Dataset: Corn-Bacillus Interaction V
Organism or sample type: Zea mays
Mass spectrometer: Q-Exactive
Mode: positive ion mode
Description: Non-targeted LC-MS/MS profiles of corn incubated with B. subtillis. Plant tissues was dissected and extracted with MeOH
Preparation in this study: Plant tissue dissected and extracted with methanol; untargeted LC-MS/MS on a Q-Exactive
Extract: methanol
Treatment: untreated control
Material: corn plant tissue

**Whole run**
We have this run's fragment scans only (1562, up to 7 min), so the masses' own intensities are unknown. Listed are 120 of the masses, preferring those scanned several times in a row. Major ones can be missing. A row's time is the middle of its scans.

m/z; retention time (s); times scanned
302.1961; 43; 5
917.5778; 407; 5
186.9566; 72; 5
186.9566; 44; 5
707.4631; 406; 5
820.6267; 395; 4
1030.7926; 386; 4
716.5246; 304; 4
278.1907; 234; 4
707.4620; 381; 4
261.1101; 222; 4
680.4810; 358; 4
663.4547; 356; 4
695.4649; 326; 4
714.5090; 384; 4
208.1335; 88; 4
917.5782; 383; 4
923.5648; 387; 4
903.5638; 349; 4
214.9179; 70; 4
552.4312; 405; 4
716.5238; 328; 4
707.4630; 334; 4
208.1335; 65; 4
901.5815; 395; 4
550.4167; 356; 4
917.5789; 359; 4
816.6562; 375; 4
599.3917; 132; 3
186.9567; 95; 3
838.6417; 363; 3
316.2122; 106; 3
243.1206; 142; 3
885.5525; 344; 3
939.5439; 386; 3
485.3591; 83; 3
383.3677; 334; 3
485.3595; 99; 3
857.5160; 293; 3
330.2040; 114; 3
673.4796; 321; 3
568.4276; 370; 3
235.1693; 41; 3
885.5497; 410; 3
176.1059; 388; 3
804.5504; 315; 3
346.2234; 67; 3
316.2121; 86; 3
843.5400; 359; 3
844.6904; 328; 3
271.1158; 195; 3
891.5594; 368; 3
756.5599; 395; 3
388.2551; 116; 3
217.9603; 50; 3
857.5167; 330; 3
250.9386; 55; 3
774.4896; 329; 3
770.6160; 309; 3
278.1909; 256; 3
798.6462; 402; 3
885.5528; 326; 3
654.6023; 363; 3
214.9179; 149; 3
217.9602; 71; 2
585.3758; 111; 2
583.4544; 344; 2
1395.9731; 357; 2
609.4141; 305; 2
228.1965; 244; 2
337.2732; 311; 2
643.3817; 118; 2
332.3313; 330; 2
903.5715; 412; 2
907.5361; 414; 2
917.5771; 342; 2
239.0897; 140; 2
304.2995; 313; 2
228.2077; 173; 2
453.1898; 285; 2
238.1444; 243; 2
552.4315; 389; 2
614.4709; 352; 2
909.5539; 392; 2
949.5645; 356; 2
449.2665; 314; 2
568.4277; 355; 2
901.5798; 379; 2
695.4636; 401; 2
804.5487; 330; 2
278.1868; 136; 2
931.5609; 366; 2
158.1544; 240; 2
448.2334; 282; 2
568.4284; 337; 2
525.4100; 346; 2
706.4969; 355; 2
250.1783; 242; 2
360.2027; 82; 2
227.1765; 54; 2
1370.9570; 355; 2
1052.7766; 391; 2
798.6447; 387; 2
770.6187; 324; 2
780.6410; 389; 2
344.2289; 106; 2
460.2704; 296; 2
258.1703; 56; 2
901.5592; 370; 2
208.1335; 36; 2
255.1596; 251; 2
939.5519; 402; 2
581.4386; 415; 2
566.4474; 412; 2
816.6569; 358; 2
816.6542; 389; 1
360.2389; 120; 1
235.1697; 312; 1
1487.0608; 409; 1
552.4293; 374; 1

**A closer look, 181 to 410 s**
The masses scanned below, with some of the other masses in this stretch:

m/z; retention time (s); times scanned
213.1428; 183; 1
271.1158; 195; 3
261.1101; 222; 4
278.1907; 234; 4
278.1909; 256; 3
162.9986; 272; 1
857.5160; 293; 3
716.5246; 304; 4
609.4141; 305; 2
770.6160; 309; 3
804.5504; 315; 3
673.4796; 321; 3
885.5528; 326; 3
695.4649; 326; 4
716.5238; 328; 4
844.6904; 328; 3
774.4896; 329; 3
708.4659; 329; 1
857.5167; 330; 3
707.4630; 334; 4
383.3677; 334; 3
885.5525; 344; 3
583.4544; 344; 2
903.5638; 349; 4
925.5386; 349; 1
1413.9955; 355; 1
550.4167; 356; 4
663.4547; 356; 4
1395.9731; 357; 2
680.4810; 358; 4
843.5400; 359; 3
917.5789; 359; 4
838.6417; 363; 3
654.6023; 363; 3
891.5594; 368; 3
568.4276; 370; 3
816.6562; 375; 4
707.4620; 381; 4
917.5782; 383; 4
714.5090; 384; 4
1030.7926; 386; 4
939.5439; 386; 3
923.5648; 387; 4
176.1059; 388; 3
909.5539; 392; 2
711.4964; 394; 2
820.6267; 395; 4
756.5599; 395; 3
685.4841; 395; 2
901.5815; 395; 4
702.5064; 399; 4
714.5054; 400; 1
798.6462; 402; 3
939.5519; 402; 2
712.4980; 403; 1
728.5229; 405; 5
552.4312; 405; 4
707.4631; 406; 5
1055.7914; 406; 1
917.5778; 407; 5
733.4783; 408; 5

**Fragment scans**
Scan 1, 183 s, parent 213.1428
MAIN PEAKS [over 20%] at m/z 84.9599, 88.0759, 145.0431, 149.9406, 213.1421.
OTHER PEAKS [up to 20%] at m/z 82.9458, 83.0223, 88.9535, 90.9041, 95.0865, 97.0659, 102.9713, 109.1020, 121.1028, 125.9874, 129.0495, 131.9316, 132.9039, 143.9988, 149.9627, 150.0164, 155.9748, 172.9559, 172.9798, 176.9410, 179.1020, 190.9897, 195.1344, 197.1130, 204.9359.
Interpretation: Low-mass fragments fit 109.1020 C8H13+, 95.0865 C7H11+.

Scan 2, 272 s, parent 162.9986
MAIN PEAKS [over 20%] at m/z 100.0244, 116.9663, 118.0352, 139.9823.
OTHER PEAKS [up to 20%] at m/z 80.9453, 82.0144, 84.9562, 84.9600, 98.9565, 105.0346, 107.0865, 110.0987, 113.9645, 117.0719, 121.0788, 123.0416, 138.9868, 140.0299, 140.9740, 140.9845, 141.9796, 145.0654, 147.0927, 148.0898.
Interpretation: Reads as inorganic or metal-containing ion. Estimated probability 0.80.

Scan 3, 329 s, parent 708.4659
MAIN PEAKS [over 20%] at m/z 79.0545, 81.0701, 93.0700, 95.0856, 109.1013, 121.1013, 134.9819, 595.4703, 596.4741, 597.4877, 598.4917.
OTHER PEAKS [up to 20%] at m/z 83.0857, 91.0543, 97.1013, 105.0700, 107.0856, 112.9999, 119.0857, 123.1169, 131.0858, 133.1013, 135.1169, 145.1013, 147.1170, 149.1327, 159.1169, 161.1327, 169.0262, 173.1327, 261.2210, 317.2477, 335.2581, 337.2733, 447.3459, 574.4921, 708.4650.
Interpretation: Low-mass fragments fit 173.1327 C13H17+, 161.1327 C12H17+, 159.1169 C12H15+, 149.1327 C11H17+, 147.1170 C11H15+, 145.1013 C11H13+, 135.1169 C10H15+, 133.1013 C10H13+, 131.0858 C10H11+, 123.1169 C9H15+, 121.1013 C9H13+, 119.0857 C9H11+, 109.1013 C8H13+, 107.0856 C8H11+, 105.0700 C8H9+, 97.1013 C7H13+, 95.0856 C7H11+, 93.0700 C7H9+, 91.0543 C7H7+, 83.0857 C6H11+, 81.0701 C6H9+, 79.0545 C6H7+.

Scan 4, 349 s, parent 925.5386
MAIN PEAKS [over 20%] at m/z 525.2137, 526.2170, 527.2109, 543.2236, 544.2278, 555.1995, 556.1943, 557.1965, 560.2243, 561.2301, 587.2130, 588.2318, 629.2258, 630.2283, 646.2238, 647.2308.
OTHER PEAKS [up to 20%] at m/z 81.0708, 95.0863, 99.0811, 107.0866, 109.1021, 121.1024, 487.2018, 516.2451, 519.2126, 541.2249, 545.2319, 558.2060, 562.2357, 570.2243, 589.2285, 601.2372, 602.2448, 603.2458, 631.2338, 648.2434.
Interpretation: Low-mass fragments fit 109.1021 C8H13+, 95.0863 C7H11+, 81.0708 C6H9+.

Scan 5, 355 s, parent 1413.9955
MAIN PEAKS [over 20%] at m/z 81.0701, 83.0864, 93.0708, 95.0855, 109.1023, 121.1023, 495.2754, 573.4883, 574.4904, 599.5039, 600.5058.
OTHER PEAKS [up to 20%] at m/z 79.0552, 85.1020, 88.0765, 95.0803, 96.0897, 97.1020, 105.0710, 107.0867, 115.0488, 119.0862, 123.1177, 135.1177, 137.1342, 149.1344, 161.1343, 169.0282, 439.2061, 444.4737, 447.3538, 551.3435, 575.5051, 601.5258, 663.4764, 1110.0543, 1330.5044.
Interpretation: Low-mass fragments fit 135.1177 C10H15+, 123.1177 C9H15+, 119.0862 C9H11+, 95.0855 C7H11+, 93.0708 C7H9+, 88.0765 C4H10NO+, 85.1020 C6H13+, 83.0864 C6H11+, 81.0701 C6H9+, 79.0552 C6H7+.

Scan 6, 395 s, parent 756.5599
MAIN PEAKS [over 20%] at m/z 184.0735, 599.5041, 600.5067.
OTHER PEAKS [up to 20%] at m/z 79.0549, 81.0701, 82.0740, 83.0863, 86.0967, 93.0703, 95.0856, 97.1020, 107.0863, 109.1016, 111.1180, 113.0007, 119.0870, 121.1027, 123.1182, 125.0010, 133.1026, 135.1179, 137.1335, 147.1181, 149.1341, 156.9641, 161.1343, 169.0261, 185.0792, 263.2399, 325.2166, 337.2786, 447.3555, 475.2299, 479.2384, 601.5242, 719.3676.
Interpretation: Low-mass fragments fit 109.1016 C8H13+, 95.0856 C7H11+, 93.0703 C7H9+, 86.0967 C5H12N+, 81.0701 C6H9+.

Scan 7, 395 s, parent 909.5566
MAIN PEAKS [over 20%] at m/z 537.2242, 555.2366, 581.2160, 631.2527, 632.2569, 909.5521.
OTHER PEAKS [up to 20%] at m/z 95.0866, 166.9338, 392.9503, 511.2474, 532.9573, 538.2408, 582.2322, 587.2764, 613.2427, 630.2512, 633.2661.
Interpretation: Ion formula probably C55H74N4NaO6+. Another ion of the same compound would help confirm this. Estimated probability 0.72.
Annotated peaks:
538.2408 C37H32NO3+
581.2160 C34H30N4NaO4+
613.2427 C35H34N4NaO5+
633.2661 C35H38N4NaO6+
909.5521 C55H74N4NaO6+ (precursor)

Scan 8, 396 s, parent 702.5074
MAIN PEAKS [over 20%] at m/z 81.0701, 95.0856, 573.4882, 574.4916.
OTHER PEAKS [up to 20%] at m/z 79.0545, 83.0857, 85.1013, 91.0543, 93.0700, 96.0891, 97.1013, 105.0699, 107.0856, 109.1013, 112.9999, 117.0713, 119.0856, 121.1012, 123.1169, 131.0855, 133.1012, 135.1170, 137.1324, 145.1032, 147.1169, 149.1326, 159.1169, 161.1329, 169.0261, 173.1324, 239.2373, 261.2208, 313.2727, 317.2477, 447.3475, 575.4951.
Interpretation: Ion formula probably C38H73NO8P+. Estimated probability 0.68.
Annotated peaks:
79.0545 C6H7+
81.0701 C6H9+
83.0857 C6H11+
85.1013 C6H13+
91.0543 C7H7+
93.0700 C7H9+
95.0856 C7H11+
97.1013 C7H13+
105.0699 C8H9+
107.0856 C8H11+
109.1013 C8H13+
119.0856 C9H11+
121.1012 C9H13+
123.1169 C9H15+
135.1170 C10H15+
169.0261 C4H10O5P+
239.2373 C16H31O+
261.2208 C18H29O+
573.4882 C37H65O4+
Possible structures for C38H69O8P [M+NH4]+ (probability):
CCC=CCC=CCC=CCCCCCCCC(=O)OC(COC(=O)CCCCCCCCCCCCCCC)COP(=O)(O)OC (0.13)
something else (0.87)

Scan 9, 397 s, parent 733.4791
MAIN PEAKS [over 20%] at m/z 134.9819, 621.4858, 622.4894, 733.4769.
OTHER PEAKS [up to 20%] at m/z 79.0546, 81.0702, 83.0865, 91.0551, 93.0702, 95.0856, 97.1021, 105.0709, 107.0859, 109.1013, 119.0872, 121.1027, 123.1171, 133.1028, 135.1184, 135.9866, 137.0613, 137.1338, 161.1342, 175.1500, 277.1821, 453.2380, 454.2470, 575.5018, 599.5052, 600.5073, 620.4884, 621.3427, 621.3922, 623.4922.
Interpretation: [M+Na]+ of C40H71O8P; a weak lead is CCCCCC=CCC=CCCCCCCCC(=O)OCC(COP(=O)(O)OC)OC(=O)CCCCCCCC=CCC=CCCCCC or something close to it. Estimated probability 0.61.
Annotated peaks:
81.0702 C6H9+
93.0702 C7H9+
95.0856 C7H11+
107.0859 C8H11+
109.1013 C8H13+
134.9819 CH5NaO4P+
599.5052 C39H67O4+
733.4769 C40H71NaO8P+ (precursor)

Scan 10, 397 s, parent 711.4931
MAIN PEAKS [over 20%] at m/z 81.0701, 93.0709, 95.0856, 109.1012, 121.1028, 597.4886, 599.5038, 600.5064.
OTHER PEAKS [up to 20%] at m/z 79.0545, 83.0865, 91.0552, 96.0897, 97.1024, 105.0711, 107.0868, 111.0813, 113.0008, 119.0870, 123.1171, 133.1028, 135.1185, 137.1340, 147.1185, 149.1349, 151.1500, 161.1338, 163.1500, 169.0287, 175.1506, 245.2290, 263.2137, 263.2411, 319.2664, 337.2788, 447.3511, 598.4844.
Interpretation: [M+H]+ of C40H71O8P; a weak lead is CCCCCC=CCC=CCCCCCCCC(=O)OCC(COP(=O)(O)OC)OC(=O)CCCCCCCC=CCC=CCCCCC or something close to it. Estimated probability 0.55. Likely class: Glycerophospholipids.
Annotated peaks:
79.0545 C6H7+
81.0701 C6H9+
83.0865 C6H11+
91.0552 C7H7+
93.0709 C7H9+
95.0856 C7H11+
109.1012 C8H13+
113.0008 CH6O4P+
123.1171 C9H15+
599.5038 C39H67O4+

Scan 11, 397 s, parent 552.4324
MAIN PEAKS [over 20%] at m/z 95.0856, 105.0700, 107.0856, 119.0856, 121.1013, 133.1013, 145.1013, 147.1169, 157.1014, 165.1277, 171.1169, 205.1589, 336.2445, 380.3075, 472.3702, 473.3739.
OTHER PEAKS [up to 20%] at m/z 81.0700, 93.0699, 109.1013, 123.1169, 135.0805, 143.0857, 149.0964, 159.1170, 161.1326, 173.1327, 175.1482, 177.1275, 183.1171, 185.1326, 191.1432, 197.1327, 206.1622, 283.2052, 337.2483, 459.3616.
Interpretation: Low-mass fragments fit 173.1327 C13H17+, 171.1169 C13H15+, 161.1326 C12H17+, 159.1170 C12H15+, 157.1014 C12H13+, 149.0964 C10H13O+, 147.1169 C11H15+, 145.1013 C11H13+, 143.0857 C11H11+, 133.1013 C10H13+, 123.1169 C9H15+, 121.1013 C9H13+, 119.0856 C9H11+, 109.1013 C8H13+, 107.0856 C8H11+, 105.0700 C8H9+, 95.0856 C7H11+, 93.0699 C7H9+, 81.0700 C6H9+.

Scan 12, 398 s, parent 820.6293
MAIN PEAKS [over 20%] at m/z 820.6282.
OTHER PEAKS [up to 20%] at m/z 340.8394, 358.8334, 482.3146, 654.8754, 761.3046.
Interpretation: Composition C46H87NNaO9+; not identified further. Another ion of the same compound would help confirm this.

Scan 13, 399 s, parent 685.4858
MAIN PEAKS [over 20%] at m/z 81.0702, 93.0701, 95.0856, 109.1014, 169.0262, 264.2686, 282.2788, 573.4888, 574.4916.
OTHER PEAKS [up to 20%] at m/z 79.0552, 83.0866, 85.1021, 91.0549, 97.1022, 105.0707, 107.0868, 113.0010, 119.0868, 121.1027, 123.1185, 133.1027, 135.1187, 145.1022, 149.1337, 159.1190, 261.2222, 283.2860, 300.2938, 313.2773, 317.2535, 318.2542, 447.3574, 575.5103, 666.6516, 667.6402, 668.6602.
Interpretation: Low-mass fragments fit 109.1014 C8H13+, 97.1022 C7H13+, 95.0856 C7H11+, 93.0701 C7H9+, 91.0549 C7H7+, 85.1021 C6H13+, 81.0702 C6H9+, 79.0552 C6H7+.

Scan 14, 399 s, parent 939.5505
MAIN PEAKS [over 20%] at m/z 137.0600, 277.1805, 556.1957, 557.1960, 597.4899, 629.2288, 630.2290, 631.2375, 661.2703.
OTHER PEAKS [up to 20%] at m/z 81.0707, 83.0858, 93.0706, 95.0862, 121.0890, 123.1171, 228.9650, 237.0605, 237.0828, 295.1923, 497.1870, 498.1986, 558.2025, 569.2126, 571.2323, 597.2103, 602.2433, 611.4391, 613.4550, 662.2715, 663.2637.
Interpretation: Low-mass fragments fit 95.0862 C7H11+, 81.0707 C6H9+.

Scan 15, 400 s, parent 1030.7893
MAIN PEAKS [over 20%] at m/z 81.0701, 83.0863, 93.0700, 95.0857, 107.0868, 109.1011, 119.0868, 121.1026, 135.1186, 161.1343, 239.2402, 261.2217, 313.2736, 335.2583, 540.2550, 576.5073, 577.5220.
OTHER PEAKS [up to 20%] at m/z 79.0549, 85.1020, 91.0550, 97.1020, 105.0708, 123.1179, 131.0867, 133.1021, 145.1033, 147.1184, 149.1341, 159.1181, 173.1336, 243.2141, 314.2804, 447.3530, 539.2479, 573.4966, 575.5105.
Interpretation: Low-mass fragments fit 173.1336 C13H17+, 133.1021 C10H13+, 109.1011 C8H13+, 105.0708 C8H9+, 97.1020 C7H13+, 95.0857 C7H11+, 93.0700 C7H9+, 91.0550 C7H7+, 85.1020 C6H13+, 83.0863 C6H11+, 81.0701 C6H9+, 79.0549 C6H7+.

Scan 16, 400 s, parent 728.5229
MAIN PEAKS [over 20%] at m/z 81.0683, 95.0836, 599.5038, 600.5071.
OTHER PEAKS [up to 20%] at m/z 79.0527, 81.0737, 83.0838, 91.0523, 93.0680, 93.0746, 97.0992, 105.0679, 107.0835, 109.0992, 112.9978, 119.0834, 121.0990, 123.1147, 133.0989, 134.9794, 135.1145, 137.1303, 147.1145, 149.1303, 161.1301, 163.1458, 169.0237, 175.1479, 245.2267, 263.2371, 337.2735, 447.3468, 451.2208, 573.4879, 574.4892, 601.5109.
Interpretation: Ion formula probably C40H75NO8P+. A better scan would help confirm this.

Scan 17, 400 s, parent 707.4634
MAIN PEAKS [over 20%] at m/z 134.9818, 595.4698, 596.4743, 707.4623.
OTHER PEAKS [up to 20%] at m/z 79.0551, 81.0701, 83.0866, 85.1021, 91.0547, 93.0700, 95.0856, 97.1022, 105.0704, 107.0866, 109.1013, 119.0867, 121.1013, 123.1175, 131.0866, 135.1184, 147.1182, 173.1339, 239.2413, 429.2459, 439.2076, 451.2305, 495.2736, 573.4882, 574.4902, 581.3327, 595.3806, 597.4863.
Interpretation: Ion formula probably C38H69NaO8P+. A better scan would help confirm this. Estimated probability 0.79.
Annotated peaks:
79.0551 C6H7+
81.0701 C6H9+
85.1021 C6H13+
93.0700 C7H9+
95.0856 C7H11+
109.1013 C8H13+
121.1013 C9H13+
134.9818 CH5NaO4P+
597.4863 C37H66NaO4+
707.4623 C38H69NaO8P+ (precursor)
Possible structures for C38H69O8P [M+Na]+ (probability):
CCC=CCC=CCC=CCCCCCCCC(=O)OC(COC(=O)CCCCCCCCCCCCCCC)COP(=O)(O)OC (0.12)
CCCC=CCC=CCCCCCCCC(=O)OC(COC(=O)CCCCCCCC=CCCCCCCCC)COP(=O)(O)OC (0.04)
CCC=CCC=CCC=CCCCCCCCCCC(=O)OC(COC(=O)CCCCCCCCCCCCC)COP(=O)(O)OC (0.04)
something else (0.80)

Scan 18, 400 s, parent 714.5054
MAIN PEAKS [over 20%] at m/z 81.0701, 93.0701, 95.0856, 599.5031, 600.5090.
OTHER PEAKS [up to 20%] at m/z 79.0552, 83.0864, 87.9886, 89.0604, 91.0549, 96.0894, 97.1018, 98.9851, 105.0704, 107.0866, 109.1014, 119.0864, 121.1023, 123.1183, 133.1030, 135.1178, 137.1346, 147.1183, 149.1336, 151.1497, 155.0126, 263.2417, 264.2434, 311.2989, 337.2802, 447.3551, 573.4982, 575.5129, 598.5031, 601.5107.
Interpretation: Ion formula probably C39H73NO8P+. Estimated probability 0.83.
Annotated peaks:
79.0552 C6H7+
81.0701 C6H9+
83.0864 C6H11+
91.0549 C7H7+
93.0701 C7H9+
95.0856 C7H11+
109.1014 C8H13+
135.1178 C10H15+
600.5090 C35H71NO4P+

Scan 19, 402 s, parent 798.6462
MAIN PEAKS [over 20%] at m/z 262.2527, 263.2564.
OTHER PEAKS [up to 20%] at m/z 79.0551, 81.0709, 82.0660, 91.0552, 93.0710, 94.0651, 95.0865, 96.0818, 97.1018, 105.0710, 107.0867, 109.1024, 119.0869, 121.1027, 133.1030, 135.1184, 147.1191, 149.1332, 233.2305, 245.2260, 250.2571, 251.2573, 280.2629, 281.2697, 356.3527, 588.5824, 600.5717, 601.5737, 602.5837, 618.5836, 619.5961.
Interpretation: Tentatively the lipid HexCer 40:2;O3 (C46H87NO9, [M+H]+). Estimated probability 0.58.
Annotated peaks:
81.0709 C6H9+
94.0651 C6H8N+
95.0865 C7H11+
245.2260 C18H29+
262.2527 C18H32N+
280.2629 C18H34NO+
600.5717 C40H74NO2+
602.5837 C40H76NO2+
618.5836 C40H76NO3+

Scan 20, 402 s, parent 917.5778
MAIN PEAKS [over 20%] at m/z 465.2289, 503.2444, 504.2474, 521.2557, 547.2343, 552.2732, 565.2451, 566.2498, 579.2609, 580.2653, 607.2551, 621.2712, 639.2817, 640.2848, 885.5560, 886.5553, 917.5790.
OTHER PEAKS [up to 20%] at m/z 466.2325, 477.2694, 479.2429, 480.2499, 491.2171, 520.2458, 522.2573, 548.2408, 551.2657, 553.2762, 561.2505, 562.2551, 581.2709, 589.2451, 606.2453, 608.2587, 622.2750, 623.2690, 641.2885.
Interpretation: Ion formula probably C56H77N4O7+. Estimated probability 0.54.
Annotated peaks:
477.2694 C24H37N4O6+
480.2499 C27H34N3O5+
491.2171 C28H31N2O6+
547.2343 C33H31N4O4+
551.2657 C33H35N4O4+
561.2505 C34H33N4O4+
562.2551 C31H36N3O7+
565.2451 C33H33N4O5+
579.2609 C34H35N4O5+
580.2653 C34H36N4O5+•
589.2451 C35H33N4O5+
606.2453 C37H36NO7+
607.2551 C35H35N4O6+
621.2712 C36H37N4O6+
639.2817 C36H39N4O7+
885.5560 C55H73N4O6+ loss of CH4O
886.5553 C55H74N4O6+•
917.5790 C56H77N4O7+ (precursor)
Possible structures for C56H76N4O7 [M+H]+ (probability):
C=Cc1c(C)c2cc3nc(c4c5nc(cc6[nH]c(cc1[nH]2)c(C)c6CC)C(C)=C5C(=O)OC4(OC)C(=O)OC)C(CCC(=O)OCC=C(C)CCCC(C)CCCC(C)CCCC(C)C)C3C (0.26)
C=Cc1c2[nH]c(c1C)C=C1N=C(C(=C(O)C(=O)OC)C3=NC(=CC4=NC(=C2)C(C)=C4CC)C(C)=C3C(=O)OC)C(CCC(=O)OCC=C(C)CCCC(C)CCCC(C)CCCC(C)C)C1C (0.04)
something else (0.70)

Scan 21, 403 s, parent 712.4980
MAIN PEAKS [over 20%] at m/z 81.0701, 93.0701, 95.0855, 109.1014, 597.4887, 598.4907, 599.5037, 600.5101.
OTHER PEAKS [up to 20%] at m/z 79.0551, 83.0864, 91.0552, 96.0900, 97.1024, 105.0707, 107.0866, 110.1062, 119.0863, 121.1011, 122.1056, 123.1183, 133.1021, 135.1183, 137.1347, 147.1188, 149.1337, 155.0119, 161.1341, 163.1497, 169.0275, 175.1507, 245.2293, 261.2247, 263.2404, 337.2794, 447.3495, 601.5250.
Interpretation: [M+H]+ of C40H71O8P; a weak lead is CCCCCC=CCC=CCCCCCCCC(=O)OCC(COP(=O)(O)OC)OC(=O)CCCCCCCC=CCC=CCCCCC or something close to it. What was isolated is the M+1 isotope of that ion. Estimated probability 0.51.

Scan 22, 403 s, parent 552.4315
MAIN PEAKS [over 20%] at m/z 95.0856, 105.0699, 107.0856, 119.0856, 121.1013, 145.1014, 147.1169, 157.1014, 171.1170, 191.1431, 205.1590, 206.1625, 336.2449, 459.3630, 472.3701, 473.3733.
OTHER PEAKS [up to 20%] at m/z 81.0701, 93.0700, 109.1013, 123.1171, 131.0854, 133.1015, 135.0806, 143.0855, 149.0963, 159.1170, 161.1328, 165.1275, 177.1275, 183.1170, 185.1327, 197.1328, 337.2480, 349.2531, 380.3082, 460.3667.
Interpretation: Low-mass fragments fit 171.1170 C13H15+, 161.1328 C12H17+, 159.1170 C12H15+, 157.1014 C12H13+, 147.1169 C11H15+, 145.1014 C11H13+, 143.0855 C11H11+, 133.1015 C10H13+, 131.0854 C10H11+, 123.1171 C9H15+, 121.1013 C9H13+, 119.0856 C9H11+, 109.1013 C8H13+, 107.0856 C8H11+, 105.0699 C8H9+, 95.0856 C7H11+, 93.0700 C7H9+, 81.0701 C6H9+.

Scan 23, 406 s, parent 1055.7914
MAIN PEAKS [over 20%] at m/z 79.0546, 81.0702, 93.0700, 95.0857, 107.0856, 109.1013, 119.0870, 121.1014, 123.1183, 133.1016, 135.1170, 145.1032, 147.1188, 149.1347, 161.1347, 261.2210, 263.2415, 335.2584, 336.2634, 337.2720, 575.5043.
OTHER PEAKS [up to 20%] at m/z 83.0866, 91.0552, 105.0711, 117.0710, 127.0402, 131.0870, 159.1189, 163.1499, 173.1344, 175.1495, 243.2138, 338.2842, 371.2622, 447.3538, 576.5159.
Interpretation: Low-mass fragments fit 135.1170 C10H15+, 133.1016 C10H13+, 121.1014 C9H13+, 109.1013 C8H13+, 107.0856 C8H11+, 95.0857 C7H11+, 93.0700 C7H9+, 91.0552 C7H7+, 83.0866 C6H11+, 81.0702 C6H9+, 79.0546 C6H7+. Possible markers: 91.0552 (benzyl or tropylium).

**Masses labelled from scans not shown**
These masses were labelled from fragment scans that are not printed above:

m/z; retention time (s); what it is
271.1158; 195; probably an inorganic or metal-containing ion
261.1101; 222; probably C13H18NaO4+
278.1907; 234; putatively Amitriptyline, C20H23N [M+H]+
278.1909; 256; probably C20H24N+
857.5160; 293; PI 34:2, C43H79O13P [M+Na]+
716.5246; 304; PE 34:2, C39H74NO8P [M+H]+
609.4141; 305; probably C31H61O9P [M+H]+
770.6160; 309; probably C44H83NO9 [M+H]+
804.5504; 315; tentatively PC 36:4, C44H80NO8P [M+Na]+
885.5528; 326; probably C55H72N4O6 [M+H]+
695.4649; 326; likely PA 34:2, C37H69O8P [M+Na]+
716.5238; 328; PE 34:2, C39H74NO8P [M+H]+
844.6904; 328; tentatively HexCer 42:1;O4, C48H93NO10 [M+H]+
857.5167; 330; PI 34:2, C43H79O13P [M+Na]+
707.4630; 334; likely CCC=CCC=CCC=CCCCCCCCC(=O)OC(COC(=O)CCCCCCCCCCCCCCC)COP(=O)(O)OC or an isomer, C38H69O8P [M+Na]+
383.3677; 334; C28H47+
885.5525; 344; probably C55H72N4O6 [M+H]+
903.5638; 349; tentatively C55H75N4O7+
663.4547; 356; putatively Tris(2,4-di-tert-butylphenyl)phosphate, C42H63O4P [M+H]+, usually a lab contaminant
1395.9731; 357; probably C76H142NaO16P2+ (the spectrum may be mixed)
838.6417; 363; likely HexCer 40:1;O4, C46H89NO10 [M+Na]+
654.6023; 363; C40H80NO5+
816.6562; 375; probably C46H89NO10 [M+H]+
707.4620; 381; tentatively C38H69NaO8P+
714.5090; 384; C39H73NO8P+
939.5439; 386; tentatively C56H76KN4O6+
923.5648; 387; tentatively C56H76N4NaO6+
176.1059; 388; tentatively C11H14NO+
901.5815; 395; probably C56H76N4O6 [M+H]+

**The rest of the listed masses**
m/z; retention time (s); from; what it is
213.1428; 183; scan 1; unlabelled
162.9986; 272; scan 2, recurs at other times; probably an inorganic or metal-containing ion (perhaps background, or a peak's tail)
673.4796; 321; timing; probably [M+H]+ of the molecule that gives 695.4649 (likely PA 34:2)
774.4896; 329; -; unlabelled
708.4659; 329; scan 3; unlabelled
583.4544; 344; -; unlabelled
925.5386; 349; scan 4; unlabelled
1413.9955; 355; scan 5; unlabelled
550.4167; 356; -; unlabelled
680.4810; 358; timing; probably [M+NH4]+ of the molecule that gives 663.4547 (putatively Tris(2,4-di-tert-butylphenyl)phosphate), usually a lab contaminant
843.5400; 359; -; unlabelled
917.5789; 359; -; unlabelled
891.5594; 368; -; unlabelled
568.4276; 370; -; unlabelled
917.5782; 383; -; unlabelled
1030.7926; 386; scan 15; unlabelled
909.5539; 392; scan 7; tentatively C55H74N4NaO6+
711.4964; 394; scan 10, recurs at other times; tentatively CCCCCC=CCC=CCCCCCCCC(=O)OCC(COP(=O)(O)OC)OC(=O)CCCCCCCC=CCC=CCCCCC or an isomer, C40H71O8P [M+H]+ (perhaps background, or a peak's tail)
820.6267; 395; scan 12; probably C46H87NNaO9+
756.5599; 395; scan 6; unlabelled
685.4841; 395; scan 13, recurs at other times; unlabelled (perhaps background, or a peak's tail)
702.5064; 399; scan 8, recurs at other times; tentatively C38H73NO8P+ (perhaps background, or a peak's tail)
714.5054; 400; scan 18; tentatively C39H73NO8P+
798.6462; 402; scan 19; tentatively HexCer 40:2;O3, C46H87NO9 [M+H]+
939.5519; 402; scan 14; unlabelled
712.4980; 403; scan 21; perhaps an isotope peak of C40H72O8P+
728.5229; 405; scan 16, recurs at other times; tentatively C40H75NO8P+ (perhaps background, or a peak's tail)
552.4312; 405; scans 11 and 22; unlabelled
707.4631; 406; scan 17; tentatively C38H69NaO8P+
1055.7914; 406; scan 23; unlabelled
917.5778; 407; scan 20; tentatively C56H77N4O7+
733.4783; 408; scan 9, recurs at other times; tentatively CCCCCC=CCC=CCCCCCCCC(=O)OCC(COP(=O)(O)OC)OC(=O)CCCCCCCC=CCC=CCCCCC or an isomer, C40H71O8P [M+Na]+ (perhaps background, or a peak's tail)

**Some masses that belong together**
- At 326 s, 2 masses probably come from one molecule, likely PA 34:2 (C37H69O8P): 695.4649 [M+Na]+ and 673.4796 [M+H]+.
- At 356 s, 2 masses probably come from one molecule, putatively Tris(2,4-di-tert-butylphenyl)phosphate (C42H63O4P), usually a lab contaminant: 663.4547 [M+H]+ and 680.4810 [M+NH4]+.